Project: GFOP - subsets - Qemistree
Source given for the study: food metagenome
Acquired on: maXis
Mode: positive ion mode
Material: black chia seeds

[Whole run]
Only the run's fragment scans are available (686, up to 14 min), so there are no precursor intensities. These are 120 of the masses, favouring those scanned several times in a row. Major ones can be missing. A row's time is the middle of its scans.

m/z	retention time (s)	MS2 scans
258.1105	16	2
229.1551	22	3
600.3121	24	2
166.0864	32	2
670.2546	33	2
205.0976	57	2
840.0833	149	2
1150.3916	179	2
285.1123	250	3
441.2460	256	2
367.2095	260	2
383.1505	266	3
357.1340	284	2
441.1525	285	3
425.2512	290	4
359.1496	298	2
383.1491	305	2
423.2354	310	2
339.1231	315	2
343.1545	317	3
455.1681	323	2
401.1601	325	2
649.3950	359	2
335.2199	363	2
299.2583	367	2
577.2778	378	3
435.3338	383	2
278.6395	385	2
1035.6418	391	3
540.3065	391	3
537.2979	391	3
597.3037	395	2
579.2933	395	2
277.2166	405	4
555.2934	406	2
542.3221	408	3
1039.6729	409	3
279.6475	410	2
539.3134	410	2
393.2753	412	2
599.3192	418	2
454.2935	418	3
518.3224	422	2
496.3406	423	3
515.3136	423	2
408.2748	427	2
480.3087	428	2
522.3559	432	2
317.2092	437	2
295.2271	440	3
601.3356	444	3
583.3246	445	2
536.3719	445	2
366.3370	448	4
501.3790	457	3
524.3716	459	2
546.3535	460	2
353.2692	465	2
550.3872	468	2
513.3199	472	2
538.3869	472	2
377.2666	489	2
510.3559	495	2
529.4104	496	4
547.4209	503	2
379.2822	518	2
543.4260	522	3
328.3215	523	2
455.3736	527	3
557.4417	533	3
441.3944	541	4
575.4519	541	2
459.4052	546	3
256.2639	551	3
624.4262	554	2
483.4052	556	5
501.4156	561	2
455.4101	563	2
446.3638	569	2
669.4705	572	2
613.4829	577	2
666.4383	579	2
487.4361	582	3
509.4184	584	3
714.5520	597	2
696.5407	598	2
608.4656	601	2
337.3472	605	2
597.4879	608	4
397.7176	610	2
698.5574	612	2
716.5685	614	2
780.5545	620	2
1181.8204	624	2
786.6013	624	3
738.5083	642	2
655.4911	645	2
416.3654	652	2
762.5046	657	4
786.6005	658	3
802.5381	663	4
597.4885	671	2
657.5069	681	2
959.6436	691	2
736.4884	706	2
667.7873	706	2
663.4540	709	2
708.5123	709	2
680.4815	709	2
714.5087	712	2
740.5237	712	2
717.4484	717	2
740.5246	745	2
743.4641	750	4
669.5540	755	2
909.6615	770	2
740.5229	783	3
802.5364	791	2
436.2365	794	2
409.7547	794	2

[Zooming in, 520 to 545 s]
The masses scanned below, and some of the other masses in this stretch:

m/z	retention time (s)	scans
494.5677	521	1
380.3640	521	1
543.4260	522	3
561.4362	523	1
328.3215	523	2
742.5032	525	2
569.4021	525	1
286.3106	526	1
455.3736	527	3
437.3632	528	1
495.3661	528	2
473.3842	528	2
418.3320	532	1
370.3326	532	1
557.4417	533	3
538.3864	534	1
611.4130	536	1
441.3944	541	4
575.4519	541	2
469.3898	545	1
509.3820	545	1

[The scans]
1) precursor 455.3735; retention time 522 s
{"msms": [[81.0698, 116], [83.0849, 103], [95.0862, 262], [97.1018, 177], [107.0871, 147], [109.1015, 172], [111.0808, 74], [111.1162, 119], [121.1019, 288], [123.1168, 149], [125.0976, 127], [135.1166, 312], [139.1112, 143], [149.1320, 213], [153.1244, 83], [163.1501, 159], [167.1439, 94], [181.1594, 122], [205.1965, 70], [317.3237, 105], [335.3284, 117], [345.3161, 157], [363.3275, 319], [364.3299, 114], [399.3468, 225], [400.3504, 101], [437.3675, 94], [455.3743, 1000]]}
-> Ion formula probably C27H51O5+.
Fragment ions: 81.0698 C6H9+ | 83.0849 C6H11+ | 95.0862 C7H11+ | 97.1018 C7H13+ | 109.1015 C8H13+ | 111.0808 C7H11O+ | 111.1162 C8H15+ | 121.1019 C9H13+ | 123.1168 C9H15+ | 135.1166 C10H15+ | 139.1112 C9H15O+ | 149.1320 C11H17+ | 167.1439 C11H19O+ | 181.1594 C12H21O+ | 345.3161 C24H41O+ | 363.3275 C24H43O2+ | 399.3468 C24H47O4+ | 455.3743 C27H51O5+ precursor

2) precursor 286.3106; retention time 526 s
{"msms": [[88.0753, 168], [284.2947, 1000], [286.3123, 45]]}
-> Ion formula C18H40NO+; adduct and structure open.

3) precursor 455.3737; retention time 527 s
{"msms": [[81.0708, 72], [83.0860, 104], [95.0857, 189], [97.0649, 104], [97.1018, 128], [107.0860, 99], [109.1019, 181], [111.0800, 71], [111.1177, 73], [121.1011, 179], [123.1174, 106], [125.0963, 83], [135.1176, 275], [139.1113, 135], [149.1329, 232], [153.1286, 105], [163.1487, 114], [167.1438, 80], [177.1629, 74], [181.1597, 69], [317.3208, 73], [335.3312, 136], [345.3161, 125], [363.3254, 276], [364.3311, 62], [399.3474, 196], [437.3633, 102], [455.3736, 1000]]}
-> Ion formula probably C27H51O5+.
Fragment ions: 81.0708 C6H9+ | 83.0860 C6H11+ | 95.0857 C7H11+ | 97.0649 C6H9O+ | 97.1018 C7H13+ | 107.0860 C8H11+ | 109.1019 C8H13+ | 111.0800 C7H11O+ | 111.1177 C8H15+ | 121.1011 C9H13+ | 123.1174 C9H15+ | 125.0963 C8H13O+ | 135.1176 C10H15+ | 139.1113 C9H15O+ | 149.1329 C11H17+ | 163.1487 C12H19+ | 167.1438 C11H19O+ | 181.1597 C12H21O+ | 317.3208 C23H41+ | 335.3312 C23H43O+ | 345.3161 C24H41O+ | 363.3254 C24H43O2+ | 399.3474 C24H47O4+ | 437.3633 C27H49O4+ | 455.3736 C27H51O5+ precursor

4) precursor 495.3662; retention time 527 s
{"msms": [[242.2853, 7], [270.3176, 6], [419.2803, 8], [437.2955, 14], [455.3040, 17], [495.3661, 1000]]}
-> Ion formula C27H52NaO6+; adduct and structure open. Another ion of the same compound would help confirm this.

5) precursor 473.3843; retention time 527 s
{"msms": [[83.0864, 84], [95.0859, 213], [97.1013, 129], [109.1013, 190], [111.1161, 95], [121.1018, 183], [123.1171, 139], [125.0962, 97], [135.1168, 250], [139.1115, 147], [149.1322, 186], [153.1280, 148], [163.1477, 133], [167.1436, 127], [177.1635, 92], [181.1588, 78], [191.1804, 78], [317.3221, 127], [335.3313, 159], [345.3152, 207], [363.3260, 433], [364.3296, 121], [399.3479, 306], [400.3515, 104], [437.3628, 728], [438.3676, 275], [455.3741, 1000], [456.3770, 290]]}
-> A weak lead: MG 24:1;O2, C27H52O6, [M+H]+.
Fragment ions: 83.0864 C6H11+ | 95.0859 C7H11+ | 97.1013 C7H13+ | 109.1013 C8H13+ | 111.1161 C8H15+ | 121.1018 C9H13+ | 123.1171 C9H15+ | 125.0962 C8H13O+ | 135.1168 C10H15+ | 139.1115 C9H15O+ | 149.1322 C11H17+ | 153.1280 C10H17O+ | 163.1477 C12H19+ | 167.1436 C11H19O+ | 177.1635 C13H21+ | 181.1588 C12H21O+ | 191.1804 C14H23+ | 335.3313 C23H43O+ | 345.3152 C24H41O+ | 363.3260 C24H43O2+ | 399.3479 C24H47O4+ | 437.3628 C27H49O4+ | 455.3741 C27H51O5+

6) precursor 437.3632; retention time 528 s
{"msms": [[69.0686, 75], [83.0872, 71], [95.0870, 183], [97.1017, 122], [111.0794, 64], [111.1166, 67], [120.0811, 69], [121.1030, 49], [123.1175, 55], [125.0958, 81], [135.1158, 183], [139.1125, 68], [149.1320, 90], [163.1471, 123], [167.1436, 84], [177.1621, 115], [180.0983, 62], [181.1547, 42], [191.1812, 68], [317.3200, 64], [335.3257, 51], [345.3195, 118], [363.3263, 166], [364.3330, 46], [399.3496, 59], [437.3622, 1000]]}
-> Elutes with scan 5, and together they fit one molecule, C27H52O6, as [M+H]+ there and [M+H-2H2O]+ here. Without that clue: Low-mass fragments fit 167.1436 C11H19O+, 139.1125 C9H15O+, 125.0958 C8H13O+, 123.1175 C9H15+, 120.0811 C8H10N+, 111.1166 C8H15+, 97.1017 C7H13+. Commonly read as 120.0811 (phenylalanine immonium), though other structures fit.

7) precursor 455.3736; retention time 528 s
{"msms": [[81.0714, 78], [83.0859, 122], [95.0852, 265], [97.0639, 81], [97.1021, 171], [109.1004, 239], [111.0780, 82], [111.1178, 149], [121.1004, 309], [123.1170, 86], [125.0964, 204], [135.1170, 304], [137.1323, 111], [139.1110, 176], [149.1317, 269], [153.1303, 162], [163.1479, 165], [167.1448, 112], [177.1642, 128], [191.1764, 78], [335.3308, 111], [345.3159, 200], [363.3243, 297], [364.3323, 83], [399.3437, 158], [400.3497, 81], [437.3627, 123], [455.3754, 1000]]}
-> Appears at about the same time as scan 5, and together they fit one molecule, C27H52O6, as [M+H]+ there and [M+H-H2O]+ here. The ion is then C27H51O5+.
Fragment ions: 83.0859 C6H11+ | 95.0852 C7H11+ | 97.1021 C7H13+ | 109.1004 C8H13+ | 111.1178 C8H15+ | 121.1004 C9H13+ | 123.1170 C9H15+ | 125.0964 C8H13O+ | 135.1170 C10H15+ | 137.1323 C10H17+ | 139.1110 C9H15O+ | 149.1317 C11H17+ | 163.1479 C12H19+ | 177.1642 C13H21+ | 335.3308 C23H43O+ | 345.3159 C24H41O+ | 437.3627 C27H49O4+ | 455.3754 C27H51O5+ precursor

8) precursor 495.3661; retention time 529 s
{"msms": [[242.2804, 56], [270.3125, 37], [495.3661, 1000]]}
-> Comes out with scan 5, and together they fit one molecule, C27H52O6, as [M+H]+ there and [M+Na]+ here. So this ion is probably C27H52NaO6+.

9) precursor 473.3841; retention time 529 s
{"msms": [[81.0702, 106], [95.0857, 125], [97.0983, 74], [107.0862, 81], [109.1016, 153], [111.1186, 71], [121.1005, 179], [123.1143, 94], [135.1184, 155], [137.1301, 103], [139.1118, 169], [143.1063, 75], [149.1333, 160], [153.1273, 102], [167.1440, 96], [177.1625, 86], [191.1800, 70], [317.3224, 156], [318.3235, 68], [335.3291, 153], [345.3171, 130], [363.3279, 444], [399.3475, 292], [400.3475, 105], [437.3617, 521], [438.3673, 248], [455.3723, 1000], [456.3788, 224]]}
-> A weak lead: MG 24:1;O2, C27H52O6, [M+H]+.
Fragment ions: 81.0702 C6H9+ | 95.0857 C7H11+ | 107.0862 C8H11+ | 109.1016 C8H13+ | 121.1005 C9H13+ | 139.1118 C9H15O+ | 143.1063 C8H15O2+ | 149.1333 C11H17+ | 153.1273 C10H17O+ | 167.1440 C11H19O+ | 191.1800 C14H23+ | 399.3475 C24H47O4+ | 437.3617 C27H49O4+ | 455.3723 C27H51O5+

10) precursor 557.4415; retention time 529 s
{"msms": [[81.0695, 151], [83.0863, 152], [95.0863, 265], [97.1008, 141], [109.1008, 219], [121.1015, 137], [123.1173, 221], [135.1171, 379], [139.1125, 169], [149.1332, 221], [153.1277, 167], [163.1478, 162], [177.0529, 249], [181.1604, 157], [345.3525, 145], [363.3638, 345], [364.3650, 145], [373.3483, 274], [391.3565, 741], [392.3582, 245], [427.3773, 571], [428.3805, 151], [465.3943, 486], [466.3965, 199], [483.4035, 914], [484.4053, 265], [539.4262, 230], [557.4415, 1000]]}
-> Ion formula probably C32H61O7+.
Fragment ions: 81.0695 C6H9+ | 83.0863 C6H11+ | 95.0863 C7H11+ | 97.1008 C7H13+ | 109.1008 C8H13+ | 121.1015 C9H13+ | 123.1173 C9H15+ | 135.1171 C10H15+ | 139.1125 C9H15O+ | 149.1332 C11H17+ | 153.1277 C10H17O+ | 163.1478 C12H19+ | 345.3525 C25H45+ | 363.3638 C25H47O+ | 391.3565 C26H47O2+ | 427.3773 C26H51O4+ | 465.3943 C29H53O4+ | 483.4035 C29H55O5+ | 557.4415 C32H61O7+ precursor

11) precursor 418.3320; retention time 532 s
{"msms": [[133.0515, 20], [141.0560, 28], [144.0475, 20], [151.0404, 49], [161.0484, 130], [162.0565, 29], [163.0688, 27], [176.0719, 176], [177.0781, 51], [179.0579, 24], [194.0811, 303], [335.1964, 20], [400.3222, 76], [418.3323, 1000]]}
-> Ion formula probably C26H44NO3+.

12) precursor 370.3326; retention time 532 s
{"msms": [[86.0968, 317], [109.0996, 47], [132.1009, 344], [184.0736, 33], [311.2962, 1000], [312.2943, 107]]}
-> [M+H]+ of C22H43NO3; a weak lead is Leu-C16:0, CCCCCCCCCCCCCCCC(=O)NC(CC(C)C)C(=O)O or something close to it.

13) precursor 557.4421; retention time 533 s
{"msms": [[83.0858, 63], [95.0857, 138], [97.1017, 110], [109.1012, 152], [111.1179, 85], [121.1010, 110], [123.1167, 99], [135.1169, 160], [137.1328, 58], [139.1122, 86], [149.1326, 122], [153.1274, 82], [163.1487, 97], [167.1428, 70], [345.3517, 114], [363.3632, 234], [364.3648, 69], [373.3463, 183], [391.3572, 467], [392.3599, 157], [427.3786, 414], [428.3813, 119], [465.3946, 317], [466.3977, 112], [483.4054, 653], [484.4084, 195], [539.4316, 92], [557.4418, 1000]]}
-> Ion formula probably C32H61O7+.
Fragment ions: 83.0858 C6H11+ | 95.0857 C7H11+ | 97.1017 C7H13+ | 109.1012 C8H13+ | 111.1179 C8H15+ | 121.1010 C9H13+ | 123.1167 C9H15+ | 135.1169 C10H15+ | 137.1328 C10H17+ | 139.1122 C9H15O+ | 149.1326 C11H17+ | 153.1274 C10H17O+ | 163.1487 C12H19+ | 167.1428 C11H19O+ | 345.3517 C25H45+ | 363.3632 C25H47O+ | 391.3572 C26H47O2+ | 427.3786 C26H51O4+ | 465.3946 C29H53O4+ | 483.4054 C29H55O5+ | 539.4316 C32H59O6+ | 557.4418 C32H61O7+ precursor

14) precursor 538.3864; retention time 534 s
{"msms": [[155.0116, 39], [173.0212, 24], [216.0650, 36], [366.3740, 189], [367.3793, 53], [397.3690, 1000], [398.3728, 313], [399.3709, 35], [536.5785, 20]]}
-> Level 3: LPE 22:0 | C27H56NO7P | [M+H]+.
Fragment ions: 366.3740 C24H48NO+ | 397.3690 C25H49O3+

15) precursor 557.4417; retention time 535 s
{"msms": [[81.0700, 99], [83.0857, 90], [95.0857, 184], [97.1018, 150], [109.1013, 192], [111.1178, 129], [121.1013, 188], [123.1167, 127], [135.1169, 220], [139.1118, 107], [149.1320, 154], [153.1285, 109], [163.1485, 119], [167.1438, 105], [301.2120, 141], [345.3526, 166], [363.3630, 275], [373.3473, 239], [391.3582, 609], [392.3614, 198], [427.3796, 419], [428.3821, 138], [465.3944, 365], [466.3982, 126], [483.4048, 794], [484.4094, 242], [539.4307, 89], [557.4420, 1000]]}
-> Ion formula probably C32H61O7+.
Fragment ions: 81.0700 C6H9+ | 83.0857 C6H11+ | 95.0857 C7H11+ | 97.1018 C7H13+ | 109.1013 C8H13+ | 111.1178 C8H15+ | 121.1013 C9H13+ | 123.1167 C9H15+ | 135.1169 C10H15+ | 139.1118 C9H15O+ | 149.1320 C11H17+ | 153.1285 C10H17O+ | 163.1485 C12H19+ | 167.1438 C11H19O+ | 345.3526 C25H45+ | 363.3630 C25H47O+ | 391.3582 C26H47O2+ | 427.3796 C26H51O4+ | 465.3944 C29H53O4+ | 483.4048 C29H55O5+ | 539.4307 C32H59O6+ | 557.4420 C32H61O7+ precursor

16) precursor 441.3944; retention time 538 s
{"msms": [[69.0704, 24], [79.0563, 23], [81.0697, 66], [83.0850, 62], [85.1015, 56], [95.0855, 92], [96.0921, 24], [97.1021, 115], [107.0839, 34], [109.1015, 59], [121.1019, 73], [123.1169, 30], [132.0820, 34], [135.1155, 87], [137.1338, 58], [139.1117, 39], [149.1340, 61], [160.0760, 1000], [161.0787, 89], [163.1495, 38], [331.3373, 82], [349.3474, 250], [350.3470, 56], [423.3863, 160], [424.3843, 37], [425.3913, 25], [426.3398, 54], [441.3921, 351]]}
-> Ion formula C27H53O4+; adduct and structure open. This scan alone may not settle the call. Much of the strong signal is not assigned to this ion.

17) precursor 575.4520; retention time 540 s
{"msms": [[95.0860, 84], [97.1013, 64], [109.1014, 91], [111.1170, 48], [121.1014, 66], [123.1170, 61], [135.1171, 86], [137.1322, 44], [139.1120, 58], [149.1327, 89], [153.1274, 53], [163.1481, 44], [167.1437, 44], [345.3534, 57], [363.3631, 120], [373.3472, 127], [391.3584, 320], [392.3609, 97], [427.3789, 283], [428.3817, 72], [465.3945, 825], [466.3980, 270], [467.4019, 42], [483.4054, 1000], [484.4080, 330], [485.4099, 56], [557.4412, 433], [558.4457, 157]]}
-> [M+H]+ of C32H62O8; a weak lead is bis[(2S)-2,3-dihydroxypropyl] hexacosanedioate, O=C(CCCCCCCCCCCCCCCCCCCCCCCCC(=O)OCC(O)CO)OCC(O)CO or something close to it. Class: Glycerolipids.
Fragment ions: 95.0860 C7H11+ | 97.1013 C7H13+ | 109.1014 C8H13+ | 111.1170 C8H15+ | 121.1014 C9H13+ | 123.1170 C9H15+ | 135.1171 C10H15+ | 137.1322 C10H17+ | 139.1120 C9H15O+ | 149.1327 C11H17+ | 153.1274 C10H17O+ | 163.1481 C12H19+ | 167.1437 C11H19O+ | 363.3631 C25H47O+ | 427.3789 C26H51O4+ | 465.3945 C29H53O4+ | 483.4054 C29H55O5+ | 557.4412 C32H61O7+

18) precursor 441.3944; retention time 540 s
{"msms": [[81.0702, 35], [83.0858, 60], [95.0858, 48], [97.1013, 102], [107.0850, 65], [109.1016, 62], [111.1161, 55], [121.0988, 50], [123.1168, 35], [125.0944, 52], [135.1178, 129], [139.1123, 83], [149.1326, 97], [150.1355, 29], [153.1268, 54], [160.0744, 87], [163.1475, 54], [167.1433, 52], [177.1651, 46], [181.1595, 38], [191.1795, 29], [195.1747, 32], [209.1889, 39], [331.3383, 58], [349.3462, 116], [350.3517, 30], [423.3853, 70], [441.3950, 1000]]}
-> A weak lead: MG 24:1, C27H52O4, [M+H]+.
Fragment ions: 81.0702 C6H9+ | 83.0858 C6H11+ | 95.0858 C7H11+ | 97.1013 C7H13+ | 107.0850 C8H11+ | 109.1016 C8H13+ | 111.1161 C8H15+ | 123.1168 C9H15+ | 135.1178 C10H15+ | 139.1123 C9H15O+ | 149.1326 C11H17+ | 153.1268 C10H17O+ | 163.1475 C12H19+ | 167.1433 C11H19O+ | 181.1595 C12H21O+ | 191.1795 C14H23+ | 195.1747 C13H23O+ | 349.3462 C24H45O+ | 423.3853 C27H51O3+ | 441.3950 C27H53O4+ precursor

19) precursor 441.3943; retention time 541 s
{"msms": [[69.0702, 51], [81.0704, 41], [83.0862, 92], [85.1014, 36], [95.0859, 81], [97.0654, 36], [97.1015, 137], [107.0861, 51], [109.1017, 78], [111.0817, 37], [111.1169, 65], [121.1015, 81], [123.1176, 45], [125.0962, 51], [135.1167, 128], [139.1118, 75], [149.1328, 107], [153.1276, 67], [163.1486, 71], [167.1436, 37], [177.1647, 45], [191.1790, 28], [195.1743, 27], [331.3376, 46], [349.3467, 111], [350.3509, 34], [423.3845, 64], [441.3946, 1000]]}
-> A weak lead: MG 24:1, C27H52O4, [M+H]+.
Fragment ions: 69.0702 C5H9+ | 81.0704 C6H9+ | 83.0862 C6H11+ | 85.1014 C6H13+ | 95.0859 C7H11+ | 97.0654 C6H9O+ | 97.1015 C7H13+ | 107.0861 C8H11+ | 109.1017 C8H13+ | 111.1169 C8H15+ | 121.1015 C9H13+ | 123.1176 C9H15+ | 125.0962 C8H13O+ | 135.1167 C10H15+ | 139.1118 C9H15O+ | 149.1328 C11H17+ | 153.1276 C10H17O+ | 163.1486 C12H19+ | 167.1436 C11H19O+ | 177.1647 C13H21+ | 191.1790 C14H23+ | 195.1743 C13H23O+ | 349.3467 C24H45O+ | 423.3845 C27H51O3+ | 441.3946 C27H53O4+ precursor

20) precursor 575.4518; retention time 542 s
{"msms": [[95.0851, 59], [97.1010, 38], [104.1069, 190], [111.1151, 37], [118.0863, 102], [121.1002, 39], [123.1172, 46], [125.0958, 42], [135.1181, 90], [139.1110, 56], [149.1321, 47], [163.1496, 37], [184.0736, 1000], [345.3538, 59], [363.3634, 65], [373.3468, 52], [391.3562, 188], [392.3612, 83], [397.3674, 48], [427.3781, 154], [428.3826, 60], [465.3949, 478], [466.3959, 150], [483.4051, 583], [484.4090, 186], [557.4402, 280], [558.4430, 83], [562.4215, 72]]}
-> Neutral losses: H2O to 557.4402. Low-mass fragments fit 118.0863 C5H12NO2+, 104.1069 C5H14NO+, 95.0851 C7H11+. Commonly read as 104.1069 (choline), though other structures fit.

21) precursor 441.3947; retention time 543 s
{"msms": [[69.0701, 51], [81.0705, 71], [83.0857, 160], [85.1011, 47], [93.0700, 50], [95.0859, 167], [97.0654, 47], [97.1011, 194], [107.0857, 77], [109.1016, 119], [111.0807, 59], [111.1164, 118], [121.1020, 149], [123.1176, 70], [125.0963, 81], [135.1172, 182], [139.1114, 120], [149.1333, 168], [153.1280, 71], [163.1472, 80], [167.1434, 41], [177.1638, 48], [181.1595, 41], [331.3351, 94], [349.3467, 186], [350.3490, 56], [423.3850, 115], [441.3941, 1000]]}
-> Ion formula C27H53O4+; adduct and structure open.
Fragment ions: 69.0701 C5H9+ | 81.0705 C6H9+ | 83.0857 C6H11+ | 85.1011 C6H13+ | 93.0700 C7H9+ | 95.0859 C7H11+ | 97.0654 C6H9O+ | 97.1011 C7H13+ | 107.0857 C8H11+ | 109.1016 C8H13+ | 111.0807 C7H11O+ | 111.1164 C8H15+ | 121.1020 C9H13+ | 123.1176 C9H15+ | 125.0963 C8H13O+ | 135.1172 C10H15+ | 139.1114 C9H15O+ | 149.1333 C11H17+ | 153.1280 C10H17O+ | 167.1434 C11H19O+ | 177.1638 C13H21+ | 181.1595 C12H21O+ | 331.3351 C24H43+ | 349.3467 C24H45O+ | 423.3850 C27H51O3+ | 441.3941 C27H53O4+ precursor

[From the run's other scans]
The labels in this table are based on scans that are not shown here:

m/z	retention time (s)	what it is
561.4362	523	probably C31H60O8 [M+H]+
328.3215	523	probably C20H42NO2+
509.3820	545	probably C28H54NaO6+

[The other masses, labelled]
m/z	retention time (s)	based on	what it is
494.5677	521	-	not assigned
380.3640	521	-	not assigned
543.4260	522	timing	probably [M+H-H2O]+ of the molecule that gives 561.4362 (C31H60O8)
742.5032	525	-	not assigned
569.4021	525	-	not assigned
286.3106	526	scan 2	probably C18H40NO+
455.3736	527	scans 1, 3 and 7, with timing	probably [M+H-H2O]+ of the molecule that gives 473.3842 (tentatively MG 24:1;O2)
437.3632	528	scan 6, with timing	probably [M+H-2H2O]+ of the molecule that gives 473.3842 (tentatively MG 24:1;O2)
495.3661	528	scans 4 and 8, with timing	probably [M+Na]+ of the molecule that gives 473.3842 (tentatively MG 24:1;O2)
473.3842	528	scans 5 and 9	tentatively MG 24:1;O2, C27H52O6 [M+H]+
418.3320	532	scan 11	tentatively C26H44NO3+
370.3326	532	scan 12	tentatively Leu-C16:0 or an isomer, C22H43NO3 [M+H]+
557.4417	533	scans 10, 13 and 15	tentatively C32H61O7+
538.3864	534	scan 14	LPE 22:0, C27H56NO7P [M+H]+
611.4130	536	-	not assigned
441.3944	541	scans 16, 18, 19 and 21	tentatively MG 24:1, C27H52O4 [M+H]+
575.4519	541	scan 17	tentatively bis[(2S)-2,3-dihydroxypropyl] hexacosanedioate or an isomer, C32H62O8 [M+H]+
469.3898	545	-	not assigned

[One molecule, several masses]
- At 523 s, 2 masses probably come from one molecule, C31H60O8: 561.4362 [M+H]+ and 543.4260 [M+H-H2O]+.
- At 528 s, 4 masses probably come from one molecule, tentatively MG 24:1;O2 (C27H52O6): 473.3842 [M+H]+, 495.3661 [M+Na]+, 455.3736 [M+H-H2O]+ and 437.3632 [M+H-2H2O]+.